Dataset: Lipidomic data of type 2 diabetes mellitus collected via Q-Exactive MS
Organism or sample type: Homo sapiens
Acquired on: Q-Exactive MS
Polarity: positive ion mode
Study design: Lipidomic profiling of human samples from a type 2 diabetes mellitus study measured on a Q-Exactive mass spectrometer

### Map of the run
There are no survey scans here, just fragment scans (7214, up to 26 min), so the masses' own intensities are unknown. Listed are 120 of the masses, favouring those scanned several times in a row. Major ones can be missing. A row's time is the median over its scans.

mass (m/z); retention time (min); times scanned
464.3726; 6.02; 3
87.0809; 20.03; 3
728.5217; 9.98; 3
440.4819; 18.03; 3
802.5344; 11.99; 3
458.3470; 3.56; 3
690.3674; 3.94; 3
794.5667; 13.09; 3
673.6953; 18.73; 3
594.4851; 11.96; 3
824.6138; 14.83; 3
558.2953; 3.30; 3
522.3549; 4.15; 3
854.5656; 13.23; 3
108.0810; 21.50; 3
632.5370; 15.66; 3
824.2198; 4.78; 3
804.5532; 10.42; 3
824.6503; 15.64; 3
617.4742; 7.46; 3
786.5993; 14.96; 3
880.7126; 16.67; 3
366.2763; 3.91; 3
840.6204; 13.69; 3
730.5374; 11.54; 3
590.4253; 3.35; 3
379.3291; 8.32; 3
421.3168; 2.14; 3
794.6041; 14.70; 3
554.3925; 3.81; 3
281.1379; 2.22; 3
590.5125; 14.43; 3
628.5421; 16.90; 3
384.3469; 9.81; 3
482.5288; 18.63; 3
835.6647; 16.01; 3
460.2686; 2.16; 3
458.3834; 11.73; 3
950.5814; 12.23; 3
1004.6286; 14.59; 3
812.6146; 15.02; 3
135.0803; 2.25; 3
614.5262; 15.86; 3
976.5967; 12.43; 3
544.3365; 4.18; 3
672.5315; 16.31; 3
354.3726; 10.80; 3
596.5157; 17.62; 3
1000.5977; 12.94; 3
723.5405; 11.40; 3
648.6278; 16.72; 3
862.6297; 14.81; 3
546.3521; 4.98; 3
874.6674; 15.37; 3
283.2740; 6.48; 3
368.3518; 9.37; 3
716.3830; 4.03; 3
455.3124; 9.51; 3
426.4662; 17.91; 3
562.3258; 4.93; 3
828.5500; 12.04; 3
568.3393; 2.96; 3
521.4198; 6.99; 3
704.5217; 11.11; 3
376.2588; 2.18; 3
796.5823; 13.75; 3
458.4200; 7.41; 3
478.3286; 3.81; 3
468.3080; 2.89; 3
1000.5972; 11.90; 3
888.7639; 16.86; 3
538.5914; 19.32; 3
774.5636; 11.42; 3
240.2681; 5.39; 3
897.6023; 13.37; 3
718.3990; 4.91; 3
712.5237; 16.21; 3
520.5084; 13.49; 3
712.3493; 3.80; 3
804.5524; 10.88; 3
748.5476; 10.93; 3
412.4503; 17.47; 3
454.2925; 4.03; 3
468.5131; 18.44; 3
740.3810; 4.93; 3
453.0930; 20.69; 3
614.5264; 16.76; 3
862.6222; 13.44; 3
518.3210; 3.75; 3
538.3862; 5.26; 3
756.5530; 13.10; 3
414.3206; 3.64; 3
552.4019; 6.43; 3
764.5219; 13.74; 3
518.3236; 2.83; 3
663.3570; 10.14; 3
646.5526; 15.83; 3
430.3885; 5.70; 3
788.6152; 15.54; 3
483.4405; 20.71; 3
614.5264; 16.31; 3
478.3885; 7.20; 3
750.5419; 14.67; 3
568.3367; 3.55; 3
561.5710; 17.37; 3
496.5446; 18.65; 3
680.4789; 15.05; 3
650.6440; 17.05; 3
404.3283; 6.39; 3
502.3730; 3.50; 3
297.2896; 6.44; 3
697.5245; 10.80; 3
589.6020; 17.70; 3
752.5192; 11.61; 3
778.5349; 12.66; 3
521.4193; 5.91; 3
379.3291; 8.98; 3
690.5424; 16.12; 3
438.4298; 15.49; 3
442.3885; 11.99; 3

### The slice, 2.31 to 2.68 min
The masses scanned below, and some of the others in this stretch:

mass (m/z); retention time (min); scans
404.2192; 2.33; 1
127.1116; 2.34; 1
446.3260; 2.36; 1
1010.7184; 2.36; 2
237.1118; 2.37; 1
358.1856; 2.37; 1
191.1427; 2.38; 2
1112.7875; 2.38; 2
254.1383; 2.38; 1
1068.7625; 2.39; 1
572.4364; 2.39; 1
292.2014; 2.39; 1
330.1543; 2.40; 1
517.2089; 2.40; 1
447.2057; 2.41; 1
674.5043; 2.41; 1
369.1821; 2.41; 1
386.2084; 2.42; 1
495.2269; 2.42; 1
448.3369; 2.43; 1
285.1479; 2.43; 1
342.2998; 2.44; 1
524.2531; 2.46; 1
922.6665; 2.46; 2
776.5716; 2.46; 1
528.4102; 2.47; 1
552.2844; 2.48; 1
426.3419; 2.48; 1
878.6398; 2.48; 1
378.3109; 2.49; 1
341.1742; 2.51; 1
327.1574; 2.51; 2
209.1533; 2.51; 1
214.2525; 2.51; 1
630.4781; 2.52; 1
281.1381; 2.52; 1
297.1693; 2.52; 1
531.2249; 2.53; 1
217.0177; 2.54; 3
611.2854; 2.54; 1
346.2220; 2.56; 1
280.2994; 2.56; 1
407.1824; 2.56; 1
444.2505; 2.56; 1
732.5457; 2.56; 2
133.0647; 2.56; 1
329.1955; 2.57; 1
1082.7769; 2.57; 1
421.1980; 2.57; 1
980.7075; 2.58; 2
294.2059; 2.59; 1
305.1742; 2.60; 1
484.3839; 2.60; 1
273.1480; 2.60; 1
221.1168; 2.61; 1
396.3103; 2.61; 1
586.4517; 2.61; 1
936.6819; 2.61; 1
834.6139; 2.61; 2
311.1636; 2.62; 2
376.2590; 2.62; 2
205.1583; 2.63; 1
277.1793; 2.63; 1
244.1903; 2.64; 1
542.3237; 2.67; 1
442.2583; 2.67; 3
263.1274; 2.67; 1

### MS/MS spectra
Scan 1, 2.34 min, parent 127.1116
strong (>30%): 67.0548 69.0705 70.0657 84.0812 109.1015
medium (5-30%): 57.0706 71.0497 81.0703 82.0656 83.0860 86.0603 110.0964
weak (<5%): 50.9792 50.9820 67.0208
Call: Precursor loses H2O to 109.1015, C2H6O to 81.0703. Small ions: 109.1015 C8H13+, 84.0812 C5H10N+, 83.0860 C6H11+, 82.0656 C5H8N+, 81.0703 C6H9+, 71.0497 C4H7O+, 70.0657 C4H8N+, 69.0705 C5H9+, 67.0548 C5H7+. No confident formula. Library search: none.

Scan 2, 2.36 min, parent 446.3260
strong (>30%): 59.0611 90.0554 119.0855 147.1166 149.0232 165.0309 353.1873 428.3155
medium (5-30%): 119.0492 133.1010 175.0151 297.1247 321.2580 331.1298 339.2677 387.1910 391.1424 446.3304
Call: The ion is C27H44NO4+. (p = 0.96).
Annotated peaks: 446.3304 C27H44NO4+ precursor; 428.3155 C27H42NO3+ loss of H2O; 339.2677 C24H35O+; 321.2580 C24H33+; 149.0232 C8H5O3+; 147.1166 C11H15+; 133.1010 C10H13+; 119.0855 C9H11+; 119.0492 C8H7O+; 90.0554 C3H8NO2+

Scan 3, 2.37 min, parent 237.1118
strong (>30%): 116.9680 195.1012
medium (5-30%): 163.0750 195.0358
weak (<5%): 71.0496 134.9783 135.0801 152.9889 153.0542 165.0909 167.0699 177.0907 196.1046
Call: The ion is C13H17O4+. (p = 0.94).
Annotated peaks: 195.1012 C11H15O3+ loss of C2H2O; 163.0750 C10H11O2+ loss of C3H6O2

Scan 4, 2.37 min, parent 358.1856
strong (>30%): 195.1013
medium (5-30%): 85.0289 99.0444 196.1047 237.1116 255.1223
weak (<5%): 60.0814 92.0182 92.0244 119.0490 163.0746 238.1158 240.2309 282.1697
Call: The ion is C17H28NO7+. (p = 0.97).
Annotated peaks: 255.1223 C13H19O5+; 237.1116 C13H17O4+; 195.1013 C11H15O3+; 99.0444 C5H7O2+; 85.0289 C4H5O2+

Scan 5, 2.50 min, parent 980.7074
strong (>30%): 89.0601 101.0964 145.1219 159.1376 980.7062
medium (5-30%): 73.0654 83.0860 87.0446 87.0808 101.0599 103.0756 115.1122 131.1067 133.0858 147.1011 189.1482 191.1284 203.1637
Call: Small ions: 133.0858 C6H13O3+, 131.1067 C7H15O2+, 115.1122 C7H15O+, 103.0756 C5H11O2+, 101.0964 C6H13O+, 101.0599 C5H9O2+, 89.0601 C4H9O2+, 87.0808 C5H11O+, 87.0446 C4H7O2+, 83.0860 C6H11+, 73.0654 C4H9O+. No confident formula. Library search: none.

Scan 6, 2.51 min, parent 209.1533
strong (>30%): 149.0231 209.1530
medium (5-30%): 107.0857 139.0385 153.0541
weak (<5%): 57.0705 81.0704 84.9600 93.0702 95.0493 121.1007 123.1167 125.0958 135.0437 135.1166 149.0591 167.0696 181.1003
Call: The ion is C13H21O2+. Another ion of the same compound would help confirm this.

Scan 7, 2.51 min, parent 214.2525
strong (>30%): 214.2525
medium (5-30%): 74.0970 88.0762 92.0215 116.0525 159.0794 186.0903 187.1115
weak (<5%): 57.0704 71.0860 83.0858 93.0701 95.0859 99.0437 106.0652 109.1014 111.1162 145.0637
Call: The ion is C14H32N+.

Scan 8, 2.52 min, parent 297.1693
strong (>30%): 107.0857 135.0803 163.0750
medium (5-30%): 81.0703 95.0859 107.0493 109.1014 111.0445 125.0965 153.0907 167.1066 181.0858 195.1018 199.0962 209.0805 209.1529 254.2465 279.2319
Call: The ion is C16H25O5+. (p = 0.99).
Annotated peaks: 209.0805 C11H13O4+ loss of C5H12O; 199.0962 C10H15O4+ loss of C6H10O; 195.1018 C11H15O3+; 181.0858 C10H13O3+; 167.1066 C10H15O2+; 163.0750 C10H11O2+; 153.0907 C9H13O2+; 135.0803 C9H11O+; 125.0965 C8H13O+; 111.0445 C6H7O2+; 109.1014 C8H13+; 107.0857 C8H11+; 107.0493 C7H7O+; 95.0859 C7H11+; 81.0703 C6H9+

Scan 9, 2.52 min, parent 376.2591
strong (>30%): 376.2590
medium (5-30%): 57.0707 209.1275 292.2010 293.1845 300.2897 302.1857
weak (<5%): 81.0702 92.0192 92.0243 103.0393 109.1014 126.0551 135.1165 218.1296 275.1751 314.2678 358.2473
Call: Best ion formula, uncertain: C21H34N3O3+.

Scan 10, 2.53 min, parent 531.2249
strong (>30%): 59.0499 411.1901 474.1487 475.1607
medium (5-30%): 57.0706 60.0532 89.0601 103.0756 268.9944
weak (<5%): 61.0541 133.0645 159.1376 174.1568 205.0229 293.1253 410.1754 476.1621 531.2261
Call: Small ions: 103.0756 C5H11O2+, 89.0601 C4H9O2+. No confident formula. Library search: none.

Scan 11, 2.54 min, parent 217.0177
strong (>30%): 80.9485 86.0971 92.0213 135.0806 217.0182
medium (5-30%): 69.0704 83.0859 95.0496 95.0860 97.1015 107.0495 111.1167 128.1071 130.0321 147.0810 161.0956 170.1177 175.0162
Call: Small ions: 107.0495 C7H7O+, 95.0496 C6H7O+. No confident formula. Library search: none.

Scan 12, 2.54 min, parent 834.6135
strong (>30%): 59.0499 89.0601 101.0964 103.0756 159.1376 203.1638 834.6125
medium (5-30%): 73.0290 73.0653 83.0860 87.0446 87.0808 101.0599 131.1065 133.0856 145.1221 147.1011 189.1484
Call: C41H88NO15+; most likely C41H84O15 as [M+NH4]+. No structure assigned. (p = 0.78).
Annotated peaks: 834.6125 C41H88NO15+ precursor; 203.1638 C11H23O3+; 189.1484 C10H21O3+; 159.1376 C9H19O2+; 147.1011 C7H15O3+; 145.1221 C8H17O2+; 133.0856 C6H13O3+; 131.1065 C7H15O2+; 103.0756 C5H11O2+; 101.0964 C6H13O+; 101.0599 C5H9O2+; 89.0601 C4H9O2+; 87.0808 C5H11O+; 87.0446 C4H7O2+; 83.0860 C6H11+; 73.0653 C4H9O+; 73.0290 C3H5O2+; 59.0499 C3H7O+

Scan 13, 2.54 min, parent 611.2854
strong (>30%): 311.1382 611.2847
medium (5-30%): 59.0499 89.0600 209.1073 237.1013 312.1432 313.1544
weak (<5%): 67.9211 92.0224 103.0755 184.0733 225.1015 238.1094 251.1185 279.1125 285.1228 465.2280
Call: The ion is C35H39N4O6+.

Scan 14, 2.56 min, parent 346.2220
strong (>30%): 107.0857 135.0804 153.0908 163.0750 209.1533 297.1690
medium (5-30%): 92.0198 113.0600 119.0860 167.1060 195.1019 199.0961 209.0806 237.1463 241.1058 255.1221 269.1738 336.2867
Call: C17H32NO6+; most likely C17H28O6 as [M+NH4]+. No structure assigned. (p = 0.97).
Annotated peaks: 209.1533 C13H21O2+; 199.0961 C10H15O4+; 167.1060 C10H15O2+; 163.0750 C10H11O2+; 153.0908 C9H13O2+; 135.0804 C9H11O+; 119.0860 C9H11+; 113.0600 C6H9O2+; 107.0857 C8H11+

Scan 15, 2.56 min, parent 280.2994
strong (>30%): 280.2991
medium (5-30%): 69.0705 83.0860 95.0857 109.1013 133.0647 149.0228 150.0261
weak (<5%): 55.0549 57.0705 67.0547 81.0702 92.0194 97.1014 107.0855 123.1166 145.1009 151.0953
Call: Small ions: 123.1166 C9H15+, 109.1013 C8H13+, 97.1014 C7H13+, 95.0857 C7H11+, 83.0860 C6H11+, 81.0702 C6H9+, 69.0705 C5H9+, 67.0547 C5H7+, 57.0705 C4H9+. No confident formula. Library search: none.

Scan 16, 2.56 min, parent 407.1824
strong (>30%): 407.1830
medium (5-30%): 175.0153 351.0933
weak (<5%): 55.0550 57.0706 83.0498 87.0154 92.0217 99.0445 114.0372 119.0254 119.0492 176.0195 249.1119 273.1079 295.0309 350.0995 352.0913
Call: Small ions: 99.0445 C5H7O2+, 83.0498 C5H7O+. No confident formula. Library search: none.

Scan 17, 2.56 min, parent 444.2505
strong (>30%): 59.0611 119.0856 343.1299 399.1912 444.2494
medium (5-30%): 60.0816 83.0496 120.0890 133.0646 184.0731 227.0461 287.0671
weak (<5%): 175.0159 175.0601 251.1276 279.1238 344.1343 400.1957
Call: Small ions: 133.0646 C9H9O+, 119.0856 C9H11+, 83.0496 C5H7O+. No confident formula. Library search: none.

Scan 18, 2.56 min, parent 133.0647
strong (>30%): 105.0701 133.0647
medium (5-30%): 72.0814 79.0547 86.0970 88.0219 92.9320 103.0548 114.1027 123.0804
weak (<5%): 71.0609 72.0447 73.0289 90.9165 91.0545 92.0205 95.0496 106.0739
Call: Precursor loses CO to 105.0701. Small ions: 105.0701 C8H9+, 103.0548 C8H7+, 91.0545 C7H7+, 86.0970 C5H12N+, 79.0547 C6H7+, 72.0814 C4H10N+. No confident formula. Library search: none.

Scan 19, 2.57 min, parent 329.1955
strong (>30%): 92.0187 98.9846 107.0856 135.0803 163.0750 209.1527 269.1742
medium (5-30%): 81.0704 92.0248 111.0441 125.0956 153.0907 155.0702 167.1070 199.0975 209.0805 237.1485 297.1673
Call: Elutes with scan 14, and together they fit one molecule, C17H28O6, as [M+NH4]+ there and [M+H]+ here. So this ion is probably C17H29O6+.
Annotated peaks: 237.1485 C14H21O3+ loss of C3H8O3; 199.0975 C10H15O4+; 167.1070 C10H15O2+; 163.0750 C10H11O2+; 155.0702 C8H11O3+; 153.0907 C9H13O2+; 135.0803 C9H11O+; 125.0956 C8H13O+; 111.0441 C6H7O2+; 107.0856 C8H11+; 92.0248 C6H4O+•; 81.0704 C6H9+

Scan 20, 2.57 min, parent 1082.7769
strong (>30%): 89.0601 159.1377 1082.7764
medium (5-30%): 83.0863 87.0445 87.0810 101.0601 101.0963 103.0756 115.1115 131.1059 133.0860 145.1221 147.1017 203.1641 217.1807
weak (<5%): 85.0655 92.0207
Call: Small ions: 147.1017 C7H15O3+, 133.0860 C6H13O3+, 103.0756 C5H11O2+, 101.0963 C6H13O+, 101.0601 C5H9O2+, 89.0601 C4H9O2+, 87.0810 C5H11O+, 87.0445 C4H7O2+. No confident formula. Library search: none.

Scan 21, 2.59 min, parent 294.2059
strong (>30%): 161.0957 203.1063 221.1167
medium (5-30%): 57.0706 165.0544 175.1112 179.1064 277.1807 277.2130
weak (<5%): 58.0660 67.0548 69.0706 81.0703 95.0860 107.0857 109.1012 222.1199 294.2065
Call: The ion is C17H28NO3+. (p = 1.00).
Annotated peaks: 294.2065 C17H28NO3+ precursor; 277.1807 C17H25O3+ loss of NH3; 221.1167 C13H17O3+ loss of C4H11N; 179.1064 C11H15O2+; 175.1112 C12H15O+; 165.0544 C9H9O3+; 161.0957 C11H13O+; 57.0706 C4H9+

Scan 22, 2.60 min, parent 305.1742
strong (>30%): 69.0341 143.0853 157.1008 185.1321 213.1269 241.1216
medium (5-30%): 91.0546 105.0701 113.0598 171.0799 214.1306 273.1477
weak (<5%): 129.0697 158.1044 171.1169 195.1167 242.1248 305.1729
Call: The ion is C18H25O4+. (p = 0.99).
Annotated peaks: 305.1729 C18H25O4+ precursor; 213.1269 C15H17O+ loss of C3H8O3; 195.1167 C15H15+; 185.1321 C14H17+; 171.0799 C12H11O+; 157.1008 C12H13+; 143.0853 C11H11+; 129.0697 C10H9+; 113.0598 C6H9O2+; 105.0701 C8H9+; 91.0546 C7H7+; 69.0341 C4H5O+

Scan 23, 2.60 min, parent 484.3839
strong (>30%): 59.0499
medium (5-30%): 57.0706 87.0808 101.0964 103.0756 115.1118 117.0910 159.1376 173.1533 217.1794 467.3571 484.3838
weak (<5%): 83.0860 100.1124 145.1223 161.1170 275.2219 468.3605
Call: Best ion formula, uncertain: C24H54NO8+. (p = 0.52).
Annotated peaks: 484.3838 C24H54NO8+ precursor; 467.3571 C24H51O8+ loss of NH3; 217.1794 C12H25O3+; 173.1533 C10H21O2+; 159.1376 C9H19O2+; 117.0910 C6H13O2+; 115.1118 C7H15O+; 103.0756 C5H11O2+; 101.0964 C6H13O+; 87.0808 C5H11O+; 59.0499 C3H7O+; 57.0706 C4H9+

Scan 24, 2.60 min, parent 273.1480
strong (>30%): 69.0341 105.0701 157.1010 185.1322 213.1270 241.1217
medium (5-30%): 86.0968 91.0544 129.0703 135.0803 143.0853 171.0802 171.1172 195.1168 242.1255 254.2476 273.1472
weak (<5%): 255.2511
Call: The ion is C17H21O3+. (p = 0.99).
Annotated peaks: 273.1472 C17H21O3+ precursor; 213.1270 C15H17O+ loss of C2H4O2; 195.1168 C15H15+ loss of C2H6O3; 185.1322 C14H17+ loss of C3H4O3; 171.1172 C13H15+; 171.0802 C12H11O+; 157.1010 C12H13+; 143.0853 C11H11+; 135.0803 C9H11O+; 129.0703 C10H9+; 105.0701 C8H9+; 91.0544 C7H7+; 69.0341 C4H5O+

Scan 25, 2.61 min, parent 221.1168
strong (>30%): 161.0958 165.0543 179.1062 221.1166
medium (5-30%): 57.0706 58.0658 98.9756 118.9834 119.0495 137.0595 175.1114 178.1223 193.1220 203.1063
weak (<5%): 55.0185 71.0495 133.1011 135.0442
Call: C13H17O3+; most likely C13H16O3 as [M+H]+. No structure assigned. (p = 0.79).
Annotated peaks: 221.1166 C13H17O3+ precursor; 203.1063 C13H15O2+ loss of H2O; 193.1220 C12H17O2+ loss of CO; 179.1062 C11H15O2+ loss of C2H2O; 175.1114 C12H15O+ loss of CH2O2; 165.0543 C9H9O3+ loss of C4H8; 161.0958 C11H13O+ loss of C2H4O2; 137.0595 C8H9O2+ loss of C5H8O; 135.0442 C8H7O2+ loss of C5H10O; 133.1011 C10H13+ loss of C3H4O3; 119.0495 C8H7O+; 71.0495 C4H7O+; 57.0706 C4H9+; 55.0185 C3H3O+
Ranked candidates for C13H16O3 [M+H]+: 11% 1-(5-Acetyl-2-hydroxyphenyl)-3-methylbutan-1-one, CC(=O)c1ccc(O)c(C(=O)CC(C)C)c1; 3% 7-tert-butyl-1-oxaspiro[4.5]deca-6,9-diene-2,8-dione, CC(C)(C)C1=CC2(C=CC1=O)CCC(=O)O2; 86% none of these

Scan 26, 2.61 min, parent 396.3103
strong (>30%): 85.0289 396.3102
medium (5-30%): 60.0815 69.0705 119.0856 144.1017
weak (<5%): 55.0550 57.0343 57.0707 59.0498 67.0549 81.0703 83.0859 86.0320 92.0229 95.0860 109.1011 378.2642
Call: The ion is C23H42NO4+. (p = 1.00).
Annotated peaks: 396.3102 C23H42NO4+ precursor; 144.1017 C7H14NO2+; 119.0856 C9H11+; 95.0860 C7H11+; 85.0289 C4H5O2+; 83.0859 C6H11+; 81.0703 C6H9+; 69.0705 C5H9+; 60.0815 C3H10N+

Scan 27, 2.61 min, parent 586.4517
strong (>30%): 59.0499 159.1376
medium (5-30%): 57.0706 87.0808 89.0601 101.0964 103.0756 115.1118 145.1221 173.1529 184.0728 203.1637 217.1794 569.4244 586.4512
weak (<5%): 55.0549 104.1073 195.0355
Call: C29H64NO10+; most likely C29H60O10 as [M+NH4]+. No structure assigned. (p = 0.88). Class: Organooxygen compounds.
Annotated peaks: 586.4512 C29H64NO10+ precursor; 217.1794 C12H25O3+; 203.1637 C11H23O3+; 159.1376 C9H19O2+; 145.1221 C8H17O2+; 115.1118 C7H15O+; 103.0756 C5H11O2+; 101.0964 C6H13O+; 89.0601 C4H9O2+; 87.0808 C5H11O+; 59.0499 C3H7O+; 57.0706 C4H9+; 55.0549 C4H7+

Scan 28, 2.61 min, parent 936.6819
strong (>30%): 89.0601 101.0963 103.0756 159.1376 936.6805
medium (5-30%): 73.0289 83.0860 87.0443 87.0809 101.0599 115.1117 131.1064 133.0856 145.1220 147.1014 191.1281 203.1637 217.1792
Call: Small ions: 147.1014 C7H15O3+, 131.1064 C7H15O2+, 115.1117 C7H15O+, 103.0756 C5H11O2+, 101.0963 C6H13O+, 101.0599 C5H9O2+, 89.0601 C4H9O2+, 87.0809 C5H11O+, 87.0443 C4H7O2+, 83.0860 C6H11+, 73.0289 C3H5O2+. No confident formula. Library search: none.

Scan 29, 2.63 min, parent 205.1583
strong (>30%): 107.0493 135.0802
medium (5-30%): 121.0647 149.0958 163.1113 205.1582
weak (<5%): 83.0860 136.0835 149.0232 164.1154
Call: The ion is C14H21O+. (p = 1.00).
Annotated peaks: 205.1582 C14H21O+ precursor; 163.1113 C11H15O+ loss of C3H6; 149.0958 C10H13O+ loss of C4H8; 135.0802 C9H11O+ loss of C5H10; 121.0647 C8H9O+ loss of C6H12; 107.0493 C7H7O+ loss of C7H14

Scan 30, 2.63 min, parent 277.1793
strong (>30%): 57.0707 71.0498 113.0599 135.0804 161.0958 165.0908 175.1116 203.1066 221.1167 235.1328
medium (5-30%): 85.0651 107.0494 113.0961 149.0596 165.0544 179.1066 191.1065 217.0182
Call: C17H25O3+; most likely C17H24O3 as [M+H]+. No structure assigned. (p = 0.77).
Annotated peaks: 235.1328 C14H19O3+ loss of C3H6; 221.1167 C13H17O3+ loss of C4H8; 203.1066 C13H15O2+ loss of C4H10O; 191.1065 C12H15O2+ loss of C5H10O; 179.1066 C11H15O2+ loss of C6H10O; 175.1116 C12H15O+; 165.0908 C10H13O2+; 165.0544 C9H9O3+; 161.0958 C11H13O+; 149.0596 C9H9O2+; 135.0804 C9H11O+; 113.0961 C7H13O+; 113.0599 C6H9O2+; 107.0494 C7H7O+; 85.0651 C5H9O+; 71.0498 C4H7O+; 57.0707 C4H9+

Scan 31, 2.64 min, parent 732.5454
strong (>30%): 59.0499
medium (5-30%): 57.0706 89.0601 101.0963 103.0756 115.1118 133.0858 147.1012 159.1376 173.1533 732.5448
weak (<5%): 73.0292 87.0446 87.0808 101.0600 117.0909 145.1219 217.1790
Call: C36H78NO13+; most likely C36H74O13 as [M+NH4]+. No structure assigned. (p = 0.92).
Annotated peaks: 732.5448 C36H78NO13+ precursor; 173.1533 C10H21O2+; 159.1376 C9H19O2+; 147.1012 C7H15O3+; 133.0858 C6H13O3+; 117.0909 C6H13O2+; 115.1118 C7H15O+; 103.0756 C5H11O2+; 101.0963 C6H13O+; 101.0600 C5H9O2+; 89.0601 C4H9O2+; 87.0808 C5H11O+; 87.0446 C4H7O2+; 59.0499 C3H7O+; 57.0706 C4H9+

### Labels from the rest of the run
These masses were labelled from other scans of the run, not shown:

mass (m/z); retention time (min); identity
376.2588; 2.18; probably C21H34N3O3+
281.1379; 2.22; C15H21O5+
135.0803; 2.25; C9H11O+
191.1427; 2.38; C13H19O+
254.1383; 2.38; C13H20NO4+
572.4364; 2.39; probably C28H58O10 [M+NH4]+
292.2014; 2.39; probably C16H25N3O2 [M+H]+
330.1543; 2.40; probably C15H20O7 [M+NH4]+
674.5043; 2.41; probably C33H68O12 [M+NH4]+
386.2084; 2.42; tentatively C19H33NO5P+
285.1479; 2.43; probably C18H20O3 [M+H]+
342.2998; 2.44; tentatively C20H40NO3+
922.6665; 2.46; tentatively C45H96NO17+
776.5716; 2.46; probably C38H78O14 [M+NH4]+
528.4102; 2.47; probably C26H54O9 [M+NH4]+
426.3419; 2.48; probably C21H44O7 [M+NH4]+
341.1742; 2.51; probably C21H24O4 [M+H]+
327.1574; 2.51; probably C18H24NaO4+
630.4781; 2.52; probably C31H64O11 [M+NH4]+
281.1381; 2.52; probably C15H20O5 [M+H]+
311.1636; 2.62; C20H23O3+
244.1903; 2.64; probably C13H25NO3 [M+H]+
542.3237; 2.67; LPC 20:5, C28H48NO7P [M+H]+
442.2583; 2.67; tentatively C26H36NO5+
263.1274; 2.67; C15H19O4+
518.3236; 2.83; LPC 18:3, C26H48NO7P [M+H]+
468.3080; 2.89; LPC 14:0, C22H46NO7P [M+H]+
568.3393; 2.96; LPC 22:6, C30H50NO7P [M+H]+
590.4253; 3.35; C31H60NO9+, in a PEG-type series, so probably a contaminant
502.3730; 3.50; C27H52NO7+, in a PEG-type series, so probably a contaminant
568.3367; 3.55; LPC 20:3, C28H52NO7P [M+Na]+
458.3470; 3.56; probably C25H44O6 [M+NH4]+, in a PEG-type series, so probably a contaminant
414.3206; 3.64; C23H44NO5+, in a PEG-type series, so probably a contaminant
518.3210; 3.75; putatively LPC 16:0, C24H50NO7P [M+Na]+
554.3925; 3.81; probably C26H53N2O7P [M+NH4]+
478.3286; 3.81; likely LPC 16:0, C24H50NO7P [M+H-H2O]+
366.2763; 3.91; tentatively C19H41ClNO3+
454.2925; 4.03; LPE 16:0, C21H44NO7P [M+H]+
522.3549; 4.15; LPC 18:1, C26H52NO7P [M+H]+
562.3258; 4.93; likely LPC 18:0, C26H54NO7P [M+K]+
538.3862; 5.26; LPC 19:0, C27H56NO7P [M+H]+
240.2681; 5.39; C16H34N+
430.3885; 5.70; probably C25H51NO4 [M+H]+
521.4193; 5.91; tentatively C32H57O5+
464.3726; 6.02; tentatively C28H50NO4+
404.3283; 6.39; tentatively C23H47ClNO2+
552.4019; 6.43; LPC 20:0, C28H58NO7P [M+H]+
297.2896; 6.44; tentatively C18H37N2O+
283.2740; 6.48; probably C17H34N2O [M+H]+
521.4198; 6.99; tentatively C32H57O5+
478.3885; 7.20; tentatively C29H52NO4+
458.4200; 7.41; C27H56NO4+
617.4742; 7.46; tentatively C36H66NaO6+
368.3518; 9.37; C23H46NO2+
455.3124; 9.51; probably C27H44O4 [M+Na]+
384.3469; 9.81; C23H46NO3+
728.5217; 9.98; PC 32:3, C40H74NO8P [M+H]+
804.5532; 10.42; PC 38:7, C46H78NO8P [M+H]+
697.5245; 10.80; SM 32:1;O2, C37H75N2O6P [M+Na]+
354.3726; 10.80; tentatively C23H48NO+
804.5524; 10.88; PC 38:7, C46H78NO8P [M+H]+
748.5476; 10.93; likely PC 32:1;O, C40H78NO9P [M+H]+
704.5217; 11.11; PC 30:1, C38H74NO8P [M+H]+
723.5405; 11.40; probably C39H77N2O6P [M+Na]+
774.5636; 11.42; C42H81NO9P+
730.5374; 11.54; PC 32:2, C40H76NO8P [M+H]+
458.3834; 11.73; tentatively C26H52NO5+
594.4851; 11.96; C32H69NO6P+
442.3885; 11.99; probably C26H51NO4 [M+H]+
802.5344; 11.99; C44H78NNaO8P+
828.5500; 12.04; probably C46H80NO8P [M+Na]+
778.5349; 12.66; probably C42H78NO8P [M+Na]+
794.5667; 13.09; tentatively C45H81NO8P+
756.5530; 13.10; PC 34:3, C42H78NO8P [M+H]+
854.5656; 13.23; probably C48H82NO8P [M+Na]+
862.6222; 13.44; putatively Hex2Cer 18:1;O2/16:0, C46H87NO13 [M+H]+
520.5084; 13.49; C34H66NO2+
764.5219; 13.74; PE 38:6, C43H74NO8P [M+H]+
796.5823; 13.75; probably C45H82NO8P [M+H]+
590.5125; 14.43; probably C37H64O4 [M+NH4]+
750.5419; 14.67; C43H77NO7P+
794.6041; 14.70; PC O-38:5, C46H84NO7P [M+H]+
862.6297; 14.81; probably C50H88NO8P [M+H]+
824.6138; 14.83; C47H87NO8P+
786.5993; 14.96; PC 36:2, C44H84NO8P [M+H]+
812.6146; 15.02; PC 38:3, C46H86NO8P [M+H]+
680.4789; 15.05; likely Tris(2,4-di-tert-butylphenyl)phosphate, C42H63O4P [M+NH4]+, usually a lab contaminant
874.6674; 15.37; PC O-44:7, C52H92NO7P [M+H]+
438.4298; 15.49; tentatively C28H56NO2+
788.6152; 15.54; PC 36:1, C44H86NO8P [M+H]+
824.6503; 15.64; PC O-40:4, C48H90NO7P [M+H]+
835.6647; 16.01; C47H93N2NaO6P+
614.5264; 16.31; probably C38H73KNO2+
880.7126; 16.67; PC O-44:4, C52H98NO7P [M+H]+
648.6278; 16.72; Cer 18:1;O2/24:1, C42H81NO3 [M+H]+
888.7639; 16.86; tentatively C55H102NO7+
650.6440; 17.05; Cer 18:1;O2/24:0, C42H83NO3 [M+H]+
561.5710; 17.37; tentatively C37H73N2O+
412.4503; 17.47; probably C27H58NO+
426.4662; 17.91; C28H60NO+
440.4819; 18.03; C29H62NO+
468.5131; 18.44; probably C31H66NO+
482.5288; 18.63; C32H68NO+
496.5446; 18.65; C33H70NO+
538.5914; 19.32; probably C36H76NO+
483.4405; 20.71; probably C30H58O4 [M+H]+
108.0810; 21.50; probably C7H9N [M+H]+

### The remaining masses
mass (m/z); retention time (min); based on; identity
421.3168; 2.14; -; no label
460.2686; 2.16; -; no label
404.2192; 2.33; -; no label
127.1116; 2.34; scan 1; no label
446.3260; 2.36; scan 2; C27H44NO4+
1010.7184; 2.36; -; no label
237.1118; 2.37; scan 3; C13H17O4+
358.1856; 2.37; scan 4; C17H28NO7+
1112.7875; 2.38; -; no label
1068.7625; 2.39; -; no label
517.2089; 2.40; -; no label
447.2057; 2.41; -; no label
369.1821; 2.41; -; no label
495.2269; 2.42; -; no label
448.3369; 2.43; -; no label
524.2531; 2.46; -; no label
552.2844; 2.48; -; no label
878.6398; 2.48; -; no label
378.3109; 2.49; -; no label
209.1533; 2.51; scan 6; probably C13H21O2+
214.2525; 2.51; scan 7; probably C14H32N+
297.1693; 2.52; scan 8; C16H25O5+
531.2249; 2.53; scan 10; no label
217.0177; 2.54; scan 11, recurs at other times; no label (perhaps background, or a peak's tail)
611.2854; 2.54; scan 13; probably C35H39N4O6+
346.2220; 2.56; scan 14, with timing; probably [M+NH4]+ of the molecule that gives 329.1955 (C17H28O6)
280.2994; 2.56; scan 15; no label
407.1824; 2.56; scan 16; no label
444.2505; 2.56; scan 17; no label
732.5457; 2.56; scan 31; probably C36H74O13 [M+NH4]+
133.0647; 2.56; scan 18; no label
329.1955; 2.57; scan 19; probably C17H28O6 [M+H]+
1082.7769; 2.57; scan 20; no label
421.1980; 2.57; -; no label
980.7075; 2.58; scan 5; no label
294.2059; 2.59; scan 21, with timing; probably [M+NH4]+ of the molecule that gives 277.1793 (C17H24O3)
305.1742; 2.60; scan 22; C18H25O4+
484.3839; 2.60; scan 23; tentatively C24H54NO8+
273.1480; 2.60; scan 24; C17H21O3+
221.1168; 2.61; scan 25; probably C13H16O3 [M+H]+
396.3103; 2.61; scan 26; C23H42NO4+
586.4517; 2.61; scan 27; probably C29H60O10 [M+NH4]+
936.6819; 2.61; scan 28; no label
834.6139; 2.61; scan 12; probably C41H84O15 [M+NH4]+
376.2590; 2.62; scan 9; tentatively C21H34N3O3+
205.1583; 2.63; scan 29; C14H21O+
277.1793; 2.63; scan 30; probably C17H24O3 [M+H]+
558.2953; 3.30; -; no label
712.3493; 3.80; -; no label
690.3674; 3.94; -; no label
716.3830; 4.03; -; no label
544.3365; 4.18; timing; probably [M+Na]+ of the molecule that gives 522.3549 (LPC 18:1)
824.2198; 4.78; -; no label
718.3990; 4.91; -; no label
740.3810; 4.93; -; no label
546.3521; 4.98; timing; probably [M+Na]+ of the molecule that gives 562.3258 (likely LPC 18:0)
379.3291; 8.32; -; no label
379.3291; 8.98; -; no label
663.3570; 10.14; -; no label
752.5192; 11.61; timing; probably [M+Na]+ of the molecule that gives 730.5374 (PC 32:2)
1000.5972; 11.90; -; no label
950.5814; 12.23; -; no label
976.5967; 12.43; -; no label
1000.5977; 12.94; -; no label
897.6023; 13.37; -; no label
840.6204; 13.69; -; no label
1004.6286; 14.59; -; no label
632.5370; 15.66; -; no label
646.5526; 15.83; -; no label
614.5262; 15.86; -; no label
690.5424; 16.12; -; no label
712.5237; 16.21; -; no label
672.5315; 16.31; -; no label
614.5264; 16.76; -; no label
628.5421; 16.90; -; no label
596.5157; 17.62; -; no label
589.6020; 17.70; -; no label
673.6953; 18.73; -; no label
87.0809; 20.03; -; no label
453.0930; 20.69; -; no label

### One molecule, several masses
- At 2.57 min, 2 masses probably come from one molecule, C17H28O6: 329.1955 [M+H]+ and 346.2220 [M+NH4]+.
- At 2.63 min, 2 masses probably come from one molecule, C17H24O3: 277.1793 [M+H]+ and 294.2059 [M+NH4]+.
- At 4.15 min, 2 masses probably come from one molecule, LPC 18:1 (C26H52NO7P): 522.3549 [M+H]+ and 544.3365 [M+Na]+.
- At 4.93 min, 2 masses probably come from one molecule, likely LPC 18:0 (C26H54NO7P): 562.3258 [M+K]+ and 546.3521 [M+Na]+.
- At 11.54 min, 2 masses probably come from one molecule, PC 32:2 (C40H76NO8P): 730.5374 [M+H]+ and 752.5192 [M+Na]+.